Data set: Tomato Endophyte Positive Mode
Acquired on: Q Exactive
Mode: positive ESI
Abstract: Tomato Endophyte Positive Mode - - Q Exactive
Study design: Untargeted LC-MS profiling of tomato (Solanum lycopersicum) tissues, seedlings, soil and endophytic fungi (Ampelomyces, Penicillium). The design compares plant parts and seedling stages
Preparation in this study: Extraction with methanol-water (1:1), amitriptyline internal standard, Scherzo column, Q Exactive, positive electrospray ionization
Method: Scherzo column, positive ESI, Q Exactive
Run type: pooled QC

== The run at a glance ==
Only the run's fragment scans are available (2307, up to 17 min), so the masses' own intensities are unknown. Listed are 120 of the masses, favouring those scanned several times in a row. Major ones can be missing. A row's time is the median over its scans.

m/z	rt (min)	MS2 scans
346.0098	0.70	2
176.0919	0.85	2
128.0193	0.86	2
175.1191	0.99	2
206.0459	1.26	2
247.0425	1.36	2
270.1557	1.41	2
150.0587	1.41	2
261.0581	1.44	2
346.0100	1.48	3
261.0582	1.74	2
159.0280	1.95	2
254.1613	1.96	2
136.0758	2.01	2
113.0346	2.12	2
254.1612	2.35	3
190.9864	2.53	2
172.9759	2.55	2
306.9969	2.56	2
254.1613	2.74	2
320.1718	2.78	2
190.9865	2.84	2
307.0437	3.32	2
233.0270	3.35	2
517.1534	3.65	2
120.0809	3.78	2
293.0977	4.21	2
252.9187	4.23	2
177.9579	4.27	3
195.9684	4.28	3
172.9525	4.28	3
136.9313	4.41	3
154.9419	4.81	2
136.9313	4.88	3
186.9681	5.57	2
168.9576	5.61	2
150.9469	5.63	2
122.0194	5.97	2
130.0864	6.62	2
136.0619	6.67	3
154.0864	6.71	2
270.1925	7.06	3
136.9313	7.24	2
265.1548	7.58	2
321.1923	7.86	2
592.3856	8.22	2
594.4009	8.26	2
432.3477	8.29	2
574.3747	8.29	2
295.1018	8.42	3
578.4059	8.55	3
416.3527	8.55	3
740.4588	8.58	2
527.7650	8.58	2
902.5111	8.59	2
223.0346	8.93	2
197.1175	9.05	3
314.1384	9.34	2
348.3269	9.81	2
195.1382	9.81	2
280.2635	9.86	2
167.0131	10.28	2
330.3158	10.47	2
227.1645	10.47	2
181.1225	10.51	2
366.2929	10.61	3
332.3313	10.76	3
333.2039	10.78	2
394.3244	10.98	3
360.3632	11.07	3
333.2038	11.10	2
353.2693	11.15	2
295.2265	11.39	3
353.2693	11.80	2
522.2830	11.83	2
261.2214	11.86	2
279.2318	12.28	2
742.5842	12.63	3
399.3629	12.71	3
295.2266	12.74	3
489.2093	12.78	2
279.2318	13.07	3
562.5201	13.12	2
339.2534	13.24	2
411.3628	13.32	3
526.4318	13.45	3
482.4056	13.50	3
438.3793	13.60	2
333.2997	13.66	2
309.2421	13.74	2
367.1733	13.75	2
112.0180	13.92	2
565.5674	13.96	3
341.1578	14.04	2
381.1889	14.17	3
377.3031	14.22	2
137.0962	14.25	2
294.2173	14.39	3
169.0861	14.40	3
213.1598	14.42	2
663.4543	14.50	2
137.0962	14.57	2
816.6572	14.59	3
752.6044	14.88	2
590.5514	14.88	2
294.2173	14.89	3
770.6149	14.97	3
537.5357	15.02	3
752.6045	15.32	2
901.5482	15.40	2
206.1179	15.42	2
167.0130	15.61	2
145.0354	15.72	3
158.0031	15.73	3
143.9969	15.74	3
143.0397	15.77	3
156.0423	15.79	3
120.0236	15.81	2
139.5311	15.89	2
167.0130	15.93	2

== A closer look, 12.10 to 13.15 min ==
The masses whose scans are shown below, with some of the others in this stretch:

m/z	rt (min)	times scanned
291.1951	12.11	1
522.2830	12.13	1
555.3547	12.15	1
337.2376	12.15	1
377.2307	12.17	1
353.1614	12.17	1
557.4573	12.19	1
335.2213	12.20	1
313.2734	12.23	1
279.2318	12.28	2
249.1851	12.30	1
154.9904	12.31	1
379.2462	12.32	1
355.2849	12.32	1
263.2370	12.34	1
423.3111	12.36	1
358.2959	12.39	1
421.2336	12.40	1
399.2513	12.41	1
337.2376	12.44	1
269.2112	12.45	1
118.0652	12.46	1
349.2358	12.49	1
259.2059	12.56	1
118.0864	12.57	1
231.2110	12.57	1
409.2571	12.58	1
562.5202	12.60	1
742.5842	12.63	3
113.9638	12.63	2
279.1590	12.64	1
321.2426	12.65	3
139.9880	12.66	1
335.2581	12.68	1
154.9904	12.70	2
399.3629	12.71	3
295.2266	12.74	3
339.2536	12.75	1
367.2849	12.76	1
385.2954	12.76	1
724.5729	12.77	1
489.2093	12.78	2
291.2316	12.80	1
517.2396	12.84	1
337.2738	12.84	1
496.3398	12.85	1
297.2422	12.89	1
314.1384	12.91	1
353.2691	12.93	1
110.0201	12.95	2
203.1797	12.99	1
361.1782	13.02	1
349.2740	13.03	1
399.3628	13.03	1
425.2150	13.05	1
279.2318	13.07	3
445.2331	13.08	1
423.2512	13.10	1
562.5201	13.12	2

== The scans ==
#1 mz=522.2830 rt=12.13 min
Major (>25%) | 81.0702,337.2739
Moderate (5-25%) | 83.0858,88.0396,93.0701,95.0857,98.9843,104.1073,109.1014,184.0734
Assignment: C24H45NO9P+; most likely C24H44NO9P as [M+H]+. No structure assigned. Confidence 0.97. Class: Glycerophospholipids.
Assigned peaks:
- 337.2739 C21H37O3+
- 184.0734 C5H15NO4P+
- 109.1014 C8H13+
- 104.1073 C5H14NO+
- 98.9843 H4O4P+
- 95.0857 C7H11+
- 93.0701 C7H9+
- 88.0396 C3H6NO2+
- 83.0858 C6H11+
- 81.0702 C6H9+

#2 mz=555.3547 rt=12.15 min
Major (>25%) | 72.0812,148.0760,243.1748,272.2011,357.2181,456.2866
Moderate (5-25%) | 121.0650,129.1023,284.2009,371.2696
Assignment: Small ions: 129.1023 C6H13N2O+, 121.0650 C8H9O+, 72.0812 C4H10N+. Ranked ion formulas (unconfirmed): C31H47N4O5+ 0.09.

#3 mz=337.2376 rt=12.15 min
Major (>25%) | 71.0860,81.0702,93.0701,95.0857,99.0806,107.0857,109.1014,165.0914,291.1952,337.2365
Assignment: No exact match. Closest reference: FA 18:3;O ([M+H]+ 295.2268), shifted by +42.0106 (+C2H2O). Ion C20H33O4+, neutral C20H32O4. The link is tentative.
Assigned peaks:
- 337.2365 C20H33O4+ (precursor)
- 165.0914 C10H13O2+
- 109.1014 C8H13+
- 107.0857 C8H11+
- 99.0806 C6H11O+
- 95.0857 C7H11+
- 93.0701 C7H9+
- 81.0702 C6H9+
- 71.0860 C5H11+

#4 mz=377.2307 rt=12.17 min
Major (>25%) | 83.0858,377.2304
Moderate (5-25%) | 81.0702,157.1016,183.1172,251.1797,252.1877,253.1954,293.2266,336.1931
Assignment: Best ion formula, uncertain: C20H34NaO5+. This ion alone may not settle the call. Confidence 0.54.
Assigned peaks:
- 377.2304 C20H34NaO5+ (precursor)
- 253.1954 C19H25+
- 252.1877 C19H24+•
- 251.1797 C19H23+
- 183.1172 C14H15+
- 157.1016 C12H13+
- 83.0858 C6H11+
- 81.0702 C6H9+

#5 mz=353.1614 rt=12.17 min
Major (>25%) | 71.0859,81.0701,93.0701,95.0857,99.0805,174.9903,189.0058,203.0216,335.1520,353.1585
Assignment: Precursor loses H2O to 335.1520. Small ions: 99.0805 C6H11O+, 95.0857 C7H11+, 93.0701 C7H9+, 81.0701 C6H9+, 71.0859 C5H11+. Ranked ion formulas (unconfirmed): C17H26N2O4P+ 0.32.

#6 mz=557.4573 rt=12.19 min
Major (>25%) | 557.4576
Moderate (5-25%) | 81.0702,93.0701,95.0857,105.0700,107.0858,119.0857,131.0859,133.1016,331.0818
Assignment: Best ion formula, uncertain: C36H61O4+. Confidence 0.70.
Assigned peaks:
- 557.4576 C36H61O4+ (precursor)
- 133.1016 C10H13+
- 131.0859 C10H11+
- 119.0857 C9H11+
- 107.0858 C8H11+
- 105.0700 C8H9+
- 95.0857 C7H11+
- 93.0701 C7H9+
- 81.0702 C6H9+

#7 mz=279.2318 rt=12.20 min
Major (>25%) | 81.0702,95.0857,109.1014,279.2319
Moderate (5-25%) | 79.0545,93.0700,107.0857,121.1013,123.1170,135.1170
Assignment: FA 18:3, C18H30O2, [M+H]+ (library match). The chain is known only by its carbons and double bonds. Belongs to fatty acid.
Assigned peaks:
- 279.2319 C18H31O2+ (precursor)
- 135.1170 C10H15+
- 123.1170 C9H15+
- 121.1013 C9H13+
- 109.1014 C8H13+
- 107.0857 C8H11+
- 95.0857 C7H11+
- 93.0700 C7H9+
- 81.0702 C6H9+
- 79.0545 C6H7+

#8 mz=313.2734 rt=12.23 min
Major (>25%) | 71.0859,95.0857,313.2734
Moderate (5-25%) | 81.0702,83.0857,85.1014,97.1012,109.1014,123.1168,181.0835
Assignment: Likely the lipid MG 16:0 (C19H38O4, [M+H-H2O]+). Confidence 0.78.
Assigned peaks:
- 313.2734 C19H37O3+ (precursor)
- 123.1168 C9H15+
- 109.1014 C8H13+
- 97.1012 C7H13+
- 95.0857 C7H11+
- 85.1014 C6H13+
- 83.0857 C6H11+
- 81.0702 C6H9+
- 71.0859 C5H11+

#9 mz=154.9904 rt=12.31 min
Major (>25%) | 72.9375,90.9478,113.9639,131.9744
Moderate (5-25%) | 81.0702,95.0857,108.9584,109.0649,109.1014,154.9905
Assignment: Likely inorganic or metal-containing ion. Confidence 0.80.

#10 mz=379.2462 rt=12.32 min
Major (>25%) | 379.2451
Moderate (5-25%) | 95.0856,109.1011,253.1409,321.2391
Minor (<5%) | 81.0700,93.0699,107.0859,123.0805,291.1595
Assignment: Best ion formula, uncertain: C20H36NaO5+. This ion alone may not settle the call. Confidence 0.80.
Assigned peaks:
- 379.2451 C20H36NaO5+ (precursor)
- 321.2391 C18H34NaO3+
- 253.1409 C12H22NaO4+
- 123.0805 C8H11O+
- 109.1011 C8H13+
- 107.0859 C8H11+
- 95.0856 C7H11+
- 93.0699 C7H9+
- 81.0700 C6H9+

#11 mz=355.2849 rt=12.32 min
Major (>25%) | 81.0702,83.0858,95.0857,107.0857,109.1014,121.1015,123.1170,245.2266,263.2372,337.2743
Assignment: C21H39O4+; most likely C21H38O4 as [M+H]+. No structure assigned. Confidence 0.95.
Assigned peaks:
- 337.2743 C21H37O3+
- 263.2372 C18H31O+
- 245.2266 C18H29+
- 123.1170 C9H15+
- 121.1015 C9H13+
- 109.1014 C8H13+
- 107.0857 C8H11+
- 95.0857 C7H11+
- 83.0858 C6H11+
- 81.0702 C6H9+

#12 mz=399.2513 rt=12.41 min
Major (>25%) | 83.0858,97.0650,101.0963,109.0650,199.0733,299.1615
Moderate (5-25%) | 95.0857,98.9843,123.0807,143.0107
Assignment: Tentatively Tri(butoxyethyl)phosphate, CCCCOCCOP(=O)(OCCOCCCC)OCCOCCCC (C18H39O7P, [M+H]+). Confidence 0.59. Class: Organic phosphoric acids and derivatives.
Assigned peaks:
- 299.1615 C12H28O6P+
- 199.0733 C6H16O5P+
- 143.0107 C2H8O5P+
- 123.0807 C8H11O+
- 109.0650 C7H9O+
- 101.0963 C6H13O+
- 98.9843 H4O4P+
- 97.0650 C6H9O+
- 95.0857 C7H11+
- 83.0858 C6H11+
Chance of each structure for C18H39O7P [M+H]+:
- Tri(butoxyethyl)phosphate, CCCCOCCOP(=O)(OCCOCCCC)OCCOCCCC (0.59)
- tris[2-(2-methylpropoxy)ethyl] phosphate, CC(C)COCCOP(=O)(OCCOCC(C)C)OCCOCC(C)C (0.05)
- tris(6-hydroxyhexyl) phosphate, O=P(OCCCCCCO)(OCCCCCCO)OCCCCCCO (0.03)
- tris(2-butan-2-yloxyethyl) phosphate, CCC(C)OCCOP(=O)(OCCOC(C)CC)OCCOC(C)CC (0.03)
- none of these (0.30)

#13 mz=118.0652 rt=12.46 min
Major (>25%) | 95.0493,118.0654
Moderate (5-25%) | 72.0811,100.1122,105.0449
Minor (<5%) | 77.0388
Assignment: Best ion formula, uncertain: C8H8N+.

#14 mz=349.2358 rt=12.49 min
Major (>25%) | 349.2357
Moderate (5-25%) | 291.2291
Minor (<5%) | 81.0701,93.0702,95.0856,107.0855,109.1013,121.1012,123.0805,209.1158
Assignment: Best ion formula, uncertain: C19H34NaO4+. Confidence 0.54.
Assigned peaks:
- 349.2357 C19H34NaO4+ (precursor)
- 291.2291 C17H32NaO2+
- 209.1158 C10H18NaO3+
- 123.0805 C8H11O+
- 121.1012 C9H13+
- 109.1013 C8H13+
- 107.0855 C8H11+
- 95.0856 C7H11+
- 93.0702 C7H9+
- 81.0701 C6H9+

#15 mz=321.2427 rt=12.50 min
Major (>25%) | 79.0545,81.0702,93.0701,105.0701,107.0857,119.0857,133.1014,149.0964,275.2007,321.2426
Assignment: A weak lead: FA 18:4;O ethyl ester, C20H32O3, [M+H]+. Confidence 0.69.
Assigned peaks:
- 321.2426 C20H33O3+ (precursor)
- 275.2007 C18H27O2+
- 149.0964 C10H13O+
- 133.1014 C10H13+
- 119.0857 C9H11+
- 107.0857 C8H11+
- 105.0701 C8H9+
- 93.0701 C7H9+
- 81.0702 C6H9+
- 79.0545 C6H7+

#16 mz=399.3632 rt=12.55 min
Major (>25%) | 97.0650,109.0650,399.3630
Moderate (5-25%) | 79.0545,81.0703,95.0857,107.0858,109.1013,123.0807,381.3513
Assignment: Tentatively campest-4-en-3-one, CC(C)C(C)CCC(C)C1CCC2C3CCC4=CC(=O)CCC4(C)C3CCC12C (C28H46O, [M+H]+). Confidence 0.70. Class: Steroids and steroid derivatives.
Assigned peaks:
- 399.3630 C28H47O+ (precursor)
- 381.3513 C28H45+
- 123.0807 C8H11O+
- 109.1013 C8H13+
- 109.0650 C7H9O+
- 107.0858 C8H11+
- 97.0650 C6H9O+
- 95.0857 C7H11+
- 81.0703 C6H9+
- 79.0545 C6H7+
Chance of each structure for C28H46O [M+H]+:
- campest-4-en-3-one, CC(C)C(C)CCC(C)C1CCC2C3CCC4=CC(=O)CCC4(C)C3CCC12C (0.70)
- CCC(C)CCCC(C)C1CCC2C3CCC4=CC(=O)CCC4(C)C3CCC12C (0.03)
- none of these (0.27)

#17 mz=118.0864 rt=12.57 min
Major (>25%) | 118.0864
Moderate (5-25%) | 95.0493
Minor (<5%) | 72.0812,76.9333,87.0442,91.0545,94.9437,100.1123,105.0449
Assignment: Ion formula C5H12NO2+; adduct and structure open.

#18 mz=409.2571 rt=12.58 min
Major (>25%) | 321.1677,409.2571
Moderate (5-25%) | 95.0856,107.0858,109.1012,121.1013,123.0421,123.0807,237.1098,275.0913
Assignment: Best ion formula, uncertain: C21H38NaO6+. Confidence 0.54.
Assigned peaks:
- 409.2571 C21H38NaO6+ (precursor)
- 321.1677 C16H26NaO5+
- 237.1098 C11H18NaO4+
- 123.0807 C8H11O+
- 123.0421 C5H8NaO2+
- 121.1013 C9H13+
- 109.1012 C8H13+
- 107.0858 C8H11+
- 95.0856 C7H11+

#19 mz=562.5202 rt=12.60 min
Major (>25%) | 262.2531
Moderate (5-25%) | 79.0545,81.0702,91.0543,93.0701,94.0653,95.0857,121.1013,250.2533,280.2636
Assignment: A weak lead: Cer 36:3;O2, C36H67NO3, [M+H]+. Confidence 0.54.
Assigned peaks:
- 280.2636 C18H34NO+
- 262.2531 C18H32N+
- 250.2533 C17H32N+
- 121.1013 C9H13+
- 95.0857 C7H11+
- 94.0653 C6H8N+
- 93.0701 C7H9+
- 91.0543 C7H7+
- 81.0702 C6H9+
- 79.0545 C6H7+

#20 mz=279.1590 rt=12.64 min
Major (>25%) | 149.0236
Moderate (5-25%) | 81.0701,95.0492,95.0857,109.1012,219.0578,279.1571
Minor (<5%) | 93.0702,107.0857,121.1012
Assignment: Tentatively Dibutyl phthalate, CCCCOC(=O)c1ccccc1C(=O)OCCCC or a related isomer (C16H22O4, [M+H]+). Confidence 0.61. Class: Benzene and substituted derivatives.
Assigned peaks:
- 279.1571 C16H23O4+ (precursor)
- 149.0236 C8H5O3+
- 121.1012 C9H13+
- 109.1012 C8H13+
- 107.0857 C8H11+
- 95.0857 C7H11+
- 95.0492 C6H7O+
- 93.0702 C7H9+
- 81.0701 C6H9+

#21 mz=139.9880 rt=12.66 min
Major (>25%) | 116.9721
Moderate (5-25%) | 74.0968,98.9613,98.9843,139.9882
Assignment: Likely inorganic or metal-containing ion. Confidence 0.80.

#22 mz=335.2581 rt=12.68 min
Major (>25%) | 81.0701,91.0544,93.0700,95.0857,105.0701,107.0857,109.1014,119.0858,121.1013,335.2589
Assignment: A weak lead: MG 18:3, C21H36O4, [M+H-H2O]+. Confidence 0.67.
Assigned peaks:
- 335.2589 C21H35O3+ (precursor)
- 121.1013 C9H13+
- 119.0858 C9H11+
- 109.1014 C8H13+
- 107.0857 C8H11+
- 105.0701 C8H9+
- 95.0857 C7H11+
- 93.0700 C7H9+
- 91.0544 C7H7+
- 81.0701 C6H9+

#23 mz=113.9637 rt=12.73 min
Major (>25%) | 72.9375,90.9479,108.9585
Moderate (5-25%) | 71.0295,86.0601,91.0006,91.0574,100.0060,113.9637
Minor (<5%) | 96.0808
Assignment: Likely iron adduct ion: FeC2H4NO+. Confidence 0.97.

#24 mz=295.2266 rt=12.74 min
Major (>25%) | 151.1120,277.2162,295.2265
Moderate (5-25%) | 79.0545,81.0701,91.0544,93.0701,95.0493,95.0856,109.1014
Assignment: A weak lead: FA 18:3;O, C18H30O3, [M+H]+. Confidence 0.53.
Assigned peaks:
- 295.2265 C18H31O3+ (precursor)
- 277.2162 C18H29O2+
- 151.1120 C10H15O+
- 109.1014 C8H13+
- 95.0856 C7H11+
- 95.0493 C6H7O+
- 93.0701 C7H9+
- 91.0544 C7H7+
- 81.0701 C6H9+
- 79.0545 C6H7+

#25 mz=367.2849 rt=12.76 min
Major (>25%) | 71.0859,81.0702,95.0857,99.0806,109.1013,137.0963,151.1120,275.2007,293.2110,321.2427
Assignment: Best ion formula, uncertain: C22H39O4+. Confidence 0.50.
Assigned peaks:
- 321.2427 C20H33O3+
- 293.2110 C18H29O3+
- 151.1120 C10H15O+
- 137.0963 C9H13O+
- 109.1013 C8H13+
- 99.0806 C6H11O+
- 95.0857 C7H11+
- 81.0702 C6H9+
- 71.0859 C5H11+

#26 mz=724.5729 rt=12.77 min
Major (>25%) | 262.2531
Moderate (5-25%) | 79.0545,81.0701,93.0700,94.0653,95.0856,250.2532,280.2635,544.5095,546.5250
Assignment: Likely the lipid HexCer 36:3;O2 (C42H77NO8, [M+H]+). Confidence 0.73.
Assigned peaks:
- 546.5250 C36H68NO2+
- 544.5095 C36H66NO2+
- 280.2635 C18H34NO+
- 262.2531 C18H32N+
- 250.2532 C17H32N+
- 95.0856 C7H11+
- 94.0653 C6H8N+
- 93.0700 C7H9+
- 81.0701 C6H9+
- 79.0545 C6H7+

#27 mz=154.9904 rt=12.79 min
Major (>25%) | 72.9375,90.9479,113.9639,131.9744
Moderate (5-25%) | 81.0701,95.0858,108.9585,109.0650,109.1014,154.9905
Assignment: Likely inorganic or metal-containing ion. Confidence 0.80.

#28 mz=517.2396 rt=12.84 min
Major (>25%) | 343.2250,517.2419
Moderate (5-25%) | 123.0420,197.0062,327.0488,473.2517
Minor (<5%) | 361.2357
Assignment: C26H38NaO9+; most likely C26H38O9 as [M+Na]+. No structure assigned. Confidence 0.93.
Assigned peaks:
- 517.2419 C26H38NaO9+ (precursor)
- 473.2517 C25H38NaO7+
- 361.2357 C20H34NaO4+
- 343.2250 C20H32NaO3+
- 197.0062 C6H6NaO6+
- 123.0420 C5H8NaO2+

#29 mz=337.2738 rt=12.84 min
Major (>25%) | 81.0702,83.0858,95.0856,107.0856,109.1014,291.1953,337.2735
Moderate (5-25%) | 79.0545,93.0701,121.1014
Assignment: Best ion formula, uncertain: C21H37O3+. Confidence 0.76.
Assigned peaks:
- 337.2735 C21H37O3+ (precursor)
- 121.1014 C9H13+
- 109.1014 C8H13+
- 107.0856 C8H11+
- 95.0856 C7H11+
- 93.0701 C7H9+
- 83.0858 C6H11+
- 81.0702 C6H9+
- 79.0545 C6H7+

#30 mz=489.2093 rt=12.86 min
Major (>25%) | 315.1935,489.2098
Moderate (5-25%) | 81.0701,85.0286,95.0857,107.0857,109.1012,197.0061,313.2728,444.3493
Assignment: C24H34NaO9+; most likely C24H34O9 as [M+Na]+. No structure assigned. Confidence 0.93.
Assigned peaks:
- 489.2098 C24H34NaO9+ (precursor)
- 315.1935 C18H28NaO3+
- 197.0061 C6H6NaO6+
- 109.1012 C8H13+
- 107.0857 C8H11+
- 95.0857 C7H11+
- 85.0286 C4H5O2+
- 81.0701 C6H9+

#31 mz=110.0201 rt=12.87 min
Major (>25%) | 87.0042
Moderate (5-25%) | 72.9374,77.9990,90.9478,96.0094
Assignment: Likely inorganic or metal-containing ion. Confidence 0.92.

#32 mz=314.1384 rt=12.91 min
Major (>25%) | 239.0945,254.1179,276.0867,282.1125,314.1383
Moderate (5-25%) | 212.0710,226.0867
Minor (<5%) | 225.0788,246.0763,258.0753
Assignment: Best ion formula, uncertain: C18H20NO4+. This scan alone may not settle the call. Confidence 0.77.
Assigned peaks:
- 314.1383 C18H20NO4+ (precursor)
- 282.1125 C17H16NO3+
- 254.1179 C16H16NO2+
- 246.0763 C13H12NO4+
- 239.0945 C15H13NO2+•
- 226.0867 C14H12NO2+
- 212.0710 C13H10NO2+

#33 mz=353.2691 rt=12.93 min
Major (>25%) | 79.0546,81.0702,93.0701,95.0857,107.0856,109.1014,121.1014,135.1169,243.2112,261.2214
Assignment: A weak lead: MG 18:3, C21H36O4, [M+H]+. Confidence 0.56.
Assigned peaks:
- 261.2214 C18H29O+
- 243.2112 C18H27+
- 135.1169 C10H15+
- 121.1014 C9H13+
- 109.1014 C8H13+
- 107.0856 C8H11+
- 95.0857 C7H11+
- 93.0701 C7H9+
- 81.0702 C6H9+
- 79.0546 C6H7+

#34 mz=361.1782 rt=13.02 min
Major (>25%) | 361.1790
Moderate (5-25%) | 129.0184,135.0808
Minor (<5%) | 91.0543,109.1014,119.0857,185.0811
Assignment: Best ion formula, uncertain: C19H30KO4+. This ion alone may not settle the call. Confidence 0.53.
Assigned peaks:
- 361.1790 C19H30KO4+ (precursor)
- 185.0811 C9H13O4+
- 135.0808 C9H11O+
- 129.0184 C5H5O4+
- 119.0857 C9H11+
- 109.1014 C8H13+
- 91.0543 C7H7+

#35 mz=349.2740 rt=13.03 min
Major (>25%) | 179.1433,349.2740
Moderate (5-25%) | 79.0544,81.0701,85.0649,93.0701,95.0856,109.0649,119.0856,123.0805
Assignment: Tentatively 12,15-Epoxy-13,14-dimethyleicosa-10,12,14-trienoic acid, CCCCCc1oc(C=CCCCCCCCCC(=O)O)c(C)c1C or a related isomer (C22H36O3, [M+H]+). Confidence 0.53.
Assigned peaks:
- 349.2740 C22H37O3+ (precursor)
- 179.1433 C12H19O+
- 123.0805 C8H11O+
- 119.0856 C9H11+
- 109.0649 C7H9O+
- 95.0856 C7H11+
- 93.0701 C7H9+
- 85.0649 C5H9O+
- 81.0701 C6H9+
- 79.0544 C6H7+

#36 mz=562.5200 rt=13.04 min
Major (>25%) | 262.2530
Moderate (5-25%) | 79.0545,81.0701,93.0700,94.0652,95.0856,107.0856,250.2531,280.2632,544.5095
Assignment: A weak lead: Cer 36:3;O2, C36H67NO3, [M+H]+. Confidence 0.54.
Assigned peaks:
- 544.5095 C36H66NO2+
- 280.2632 C18H34NO+
- 262.2530 C18H32N+
- 250.2531 C17H32N+
- 107.0856 C8H11+
- 95.0856 C7H11+
- 94.0652 C6H8N+
- 93.0700 C7H9+
- 81.0701 C6H9+
- 79.0545 C6H7+

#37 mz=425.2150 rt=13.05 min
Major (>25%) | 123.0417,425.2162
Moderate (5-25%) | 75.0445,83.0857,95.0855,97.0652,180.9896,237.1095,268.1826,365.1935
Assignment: Best ion formula, uncertain: C20H34NaO8+. Confidence 0.56.
Assigned peaks:
- 425.2162 C20H34NaO8+ (precursor)
- 365.1935 C18H30NaO6+
- 268.1826 C19H24O+•
- 237.1095 C11H18NaO4+
- 123.0417 C5H8NaO2+
- 97.0652 C6H9O+
- 95.0855 C7H11+
- 83.0857 C6H11+
- 75.0445 C3H7O2+

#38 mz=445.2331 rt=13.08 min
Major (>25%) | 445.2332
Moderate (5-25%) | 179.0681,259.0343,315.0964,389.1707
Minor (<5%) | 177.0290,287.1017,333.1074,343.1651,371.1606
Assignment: Tentatively dibutyl 2-dibutoxyphosphorylbutanedioate, CCCCOC(=O)CC(C(=O)OCCCC)P(=O)(OCCCC)OCCCC (C20H39O7P, [M+Na]+). Confidence 0.54. Class: Organic phosphonic acids and derivatives.
Assigned peaks:
- 445.2332 C20H39NaO7P+ (precursor)
- 389.1707 C16H31NaO7P+
- 371.1606 C16H29NaO6P+
- 343.1651 C15H29NaO5P+
- 333.1074 C12H23NaO7P+
- 315.0964 C12H21NaO6P+
- 287.1017 C11H21NaO5P+
- 259.0343 C8H13NaO6P+
- 179.0681 C8H12NaO3+
- 177.0290 C4H11NaO4P+
Chance of each structure for C20H39O7P [M+Na]+:
- dibutyl 2-dibutoxyphosphorylbutanedioate, CCCCOC(=O)CC(C(=O)OCCCC)P(=O)(OCCCC)OCCCC (0.54)
- CC(C)COC(=O)CC(C(=O)OCC(C)C)P(=O)(OCC(C)C)OCC(C)C (in silico) (0.06)
- none of these (0.40)

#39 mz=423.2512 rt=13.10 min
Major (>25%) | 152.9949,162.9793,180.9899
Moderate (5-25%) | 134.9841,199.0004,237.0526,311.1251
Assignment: Comes out with scan 38, and together they fit one molecule, C20H39O7P, as [M+Na]+ there and [M+H]+ here. Tentatively dibutyl 2-dibutoxyphosphorylbutanedioate, CCCCOC(=O)CC(C(=O)OCCCC)P(=O)(OCCCC)OCCCC (C20H39O7P, [M+H]+). Confidence 0.63. Class: Organic phosphonic acids and derivatives.
Assigned peaks:
- 311.1251 C12H24O7P+
- 237.0526 C8H14O6P+
- 199.0004 C4H8O7P+
- 180.9899 C4H6O6P+
- 162.9793 C4H4O5P+
- 152.9949 C3H6O5P+
- 134.9841 C3H4O4P+
Chance of each structure for C20H39O7P [M+H]+:
- dibutyl 2-dibutoxyphosphorylbutanedioate, CCCCOC(=O)CC(C(=O)OCCCC)P(=O)(OCCCC)OCCCC (0.63)
- none of these (0.37)

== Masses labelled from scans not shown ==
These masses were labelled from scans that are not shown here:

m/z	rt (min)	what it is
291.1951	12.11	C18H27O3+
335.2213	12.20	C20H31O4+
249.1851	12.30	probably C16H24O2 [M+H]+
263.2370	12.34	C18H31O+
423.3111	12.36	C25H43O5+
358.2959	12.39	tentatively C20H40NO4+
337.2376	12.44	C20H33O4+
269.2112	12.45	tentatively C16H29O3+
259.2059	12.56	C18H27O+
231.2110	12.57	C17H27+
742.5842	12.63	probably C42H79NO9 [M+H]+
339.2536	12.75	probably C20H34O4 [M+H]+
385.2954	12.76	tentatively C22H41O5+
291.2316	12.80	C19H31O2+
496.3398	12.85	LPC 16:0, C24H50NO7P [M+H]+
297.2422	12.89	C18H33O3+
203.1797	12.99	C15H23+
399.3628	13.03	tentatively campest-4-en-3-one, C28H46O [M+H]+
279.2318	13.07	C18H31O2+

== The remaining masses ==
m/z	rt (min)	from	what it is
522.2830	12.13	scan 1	probably C24H44NO9P [M+H]+
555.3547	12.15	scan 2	not assigned
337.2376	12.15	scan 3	probably C20H32O4 [M+H]+
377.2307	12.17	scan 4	tentatively C20H34NaO5+
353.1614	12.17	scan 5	not assigned
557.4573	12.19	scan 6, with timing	probably [2M+H]+ of the molecule that gives 279.2318 (putatively FA 18:3)
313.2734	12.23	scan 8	likely MG 16:0, C19H38O4 [M+H-H2O]+
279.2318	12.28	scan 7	putatively FA 18:3, C18H30O2 [M+H]+
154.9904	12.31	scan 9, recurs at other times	probably an inorganic or metal-containing ion (perhaps background, or a peak's tail)
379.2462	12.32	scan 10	tentatively C20H36NaO5+
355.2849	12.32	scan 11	probably C21H38O4 [M+H]+
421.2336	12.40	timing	probably [M+Na]+ of the molecule that gives 399.2513 (tentatively Tri(butoxyethyl)phosphate), usually a lab contaminant
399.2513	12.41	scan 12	tentatively Tri(butoxyethyl)phosphate, C18H39O7P [M+H]+, usually a lab contaminant
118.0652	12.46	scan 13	tentatively C8H8N+
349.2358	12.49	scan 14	tentatively C19H34NaO4+
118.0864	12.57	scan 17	probably C5H12NO2+
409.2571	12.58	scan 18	tentatively C21H38NaO6+
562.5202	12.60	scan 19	tentatively Cer 36:3;O2, C36H67NO3 [M+H]+
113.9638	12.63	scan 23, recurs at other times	probably an iron adduct ion (perhaps background, or a peak's tail)
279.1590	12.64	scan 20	tentatively Dibutyl phthalate or an isomer, C16H22O4 [M+H]+, usually a lab contaminant
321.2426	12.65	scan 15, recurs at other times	tentatively FA 18:4;O ethyl ester, C20H32O3 [M+H]+ (perhaps background, or a peak's tail)
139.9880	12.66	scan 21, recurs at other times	probably an inorganic or metal-containing ion (perhaps background, or a peak's tail)
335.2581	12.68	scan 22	tentatively MG 18:3, C21H36O4 [M+H-H2O]+
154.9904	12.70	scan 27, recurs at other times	probably an inorganic or metal-containing ion (perhaps background, or a peak's tail)
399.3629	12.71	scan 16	tentatively campest-4-en-3-one, C28H46O [M+H]+
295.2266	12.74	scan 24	tentatively FA 18:3;O, C18H30O3 [M+H]+
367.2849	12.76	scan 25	tentatively C22H39O4+
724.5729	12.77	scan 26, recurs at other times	likely HexCer 36:3;O2, C42H77NO8 [M+H]+ (perhaps background, or a peak's tail)
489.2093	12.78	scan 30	probably C24H34O9 [M+Na]+
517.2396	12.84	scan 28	probably C26H38O9 [M+Na]+
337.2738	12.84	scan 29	tentatively C21H37O3+
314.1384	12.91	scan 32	tentatively C18H20NO4+
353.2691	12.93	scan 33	tentatively MG 18:3, C21H36O4 [M+H]+
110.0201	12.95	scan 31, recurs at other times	probably an inorganic or metal-containing ion (perhaps background, or a peak's tail)
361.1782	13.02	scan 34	tentatively C19H30KO4+
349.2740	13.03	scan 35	tentatively 12,15-Epoxy-13,14-dimethyleicosa-10,12,14-trienoic acid or an isomer, C22H36O3 [M+H]+
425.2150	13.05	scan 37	tentatively C20H34NaO8+
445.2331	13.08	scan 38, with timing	probably [M+Na]+ of the molecule that gives 423.2512 (tentatively dibutyl 2-dibutoxyphosphorylbutanedioate), usually a lab contaminant
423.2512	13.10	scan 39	tentatively dibutyl 2-dibutoxyphosphorylbutanedioate, C20H39O7P [M+H]+, usually a lab contaminant
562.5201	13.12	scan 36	tentatively Cer 36:3;O2, C36H67NO3 [M+H]+

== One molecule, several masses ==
- At 12.28 min, 2 masses probably come from one molecule, putatively FA 18:3 (C18H30O2): 279.2318 [M+H]+ and 557.4573 [2M+H]+.
- At 12.41 min, 2 masses probably come from one molecule, tentatively Tri(butoxyethyl)phosphate (C18H39O7P), usually a lab contaminant: 399.2513 [M+H]+ and 421.2336 [M+Na]+.
- At 13.10 min, 2 masses probably come from one molecule, tentatively dibutyl 2-dibutoxyphosphorylbutanedioate (C20H39O7P), usually a lab contaminant: 423.2512 [M+H]+ and 445.2331 [M+Na]+.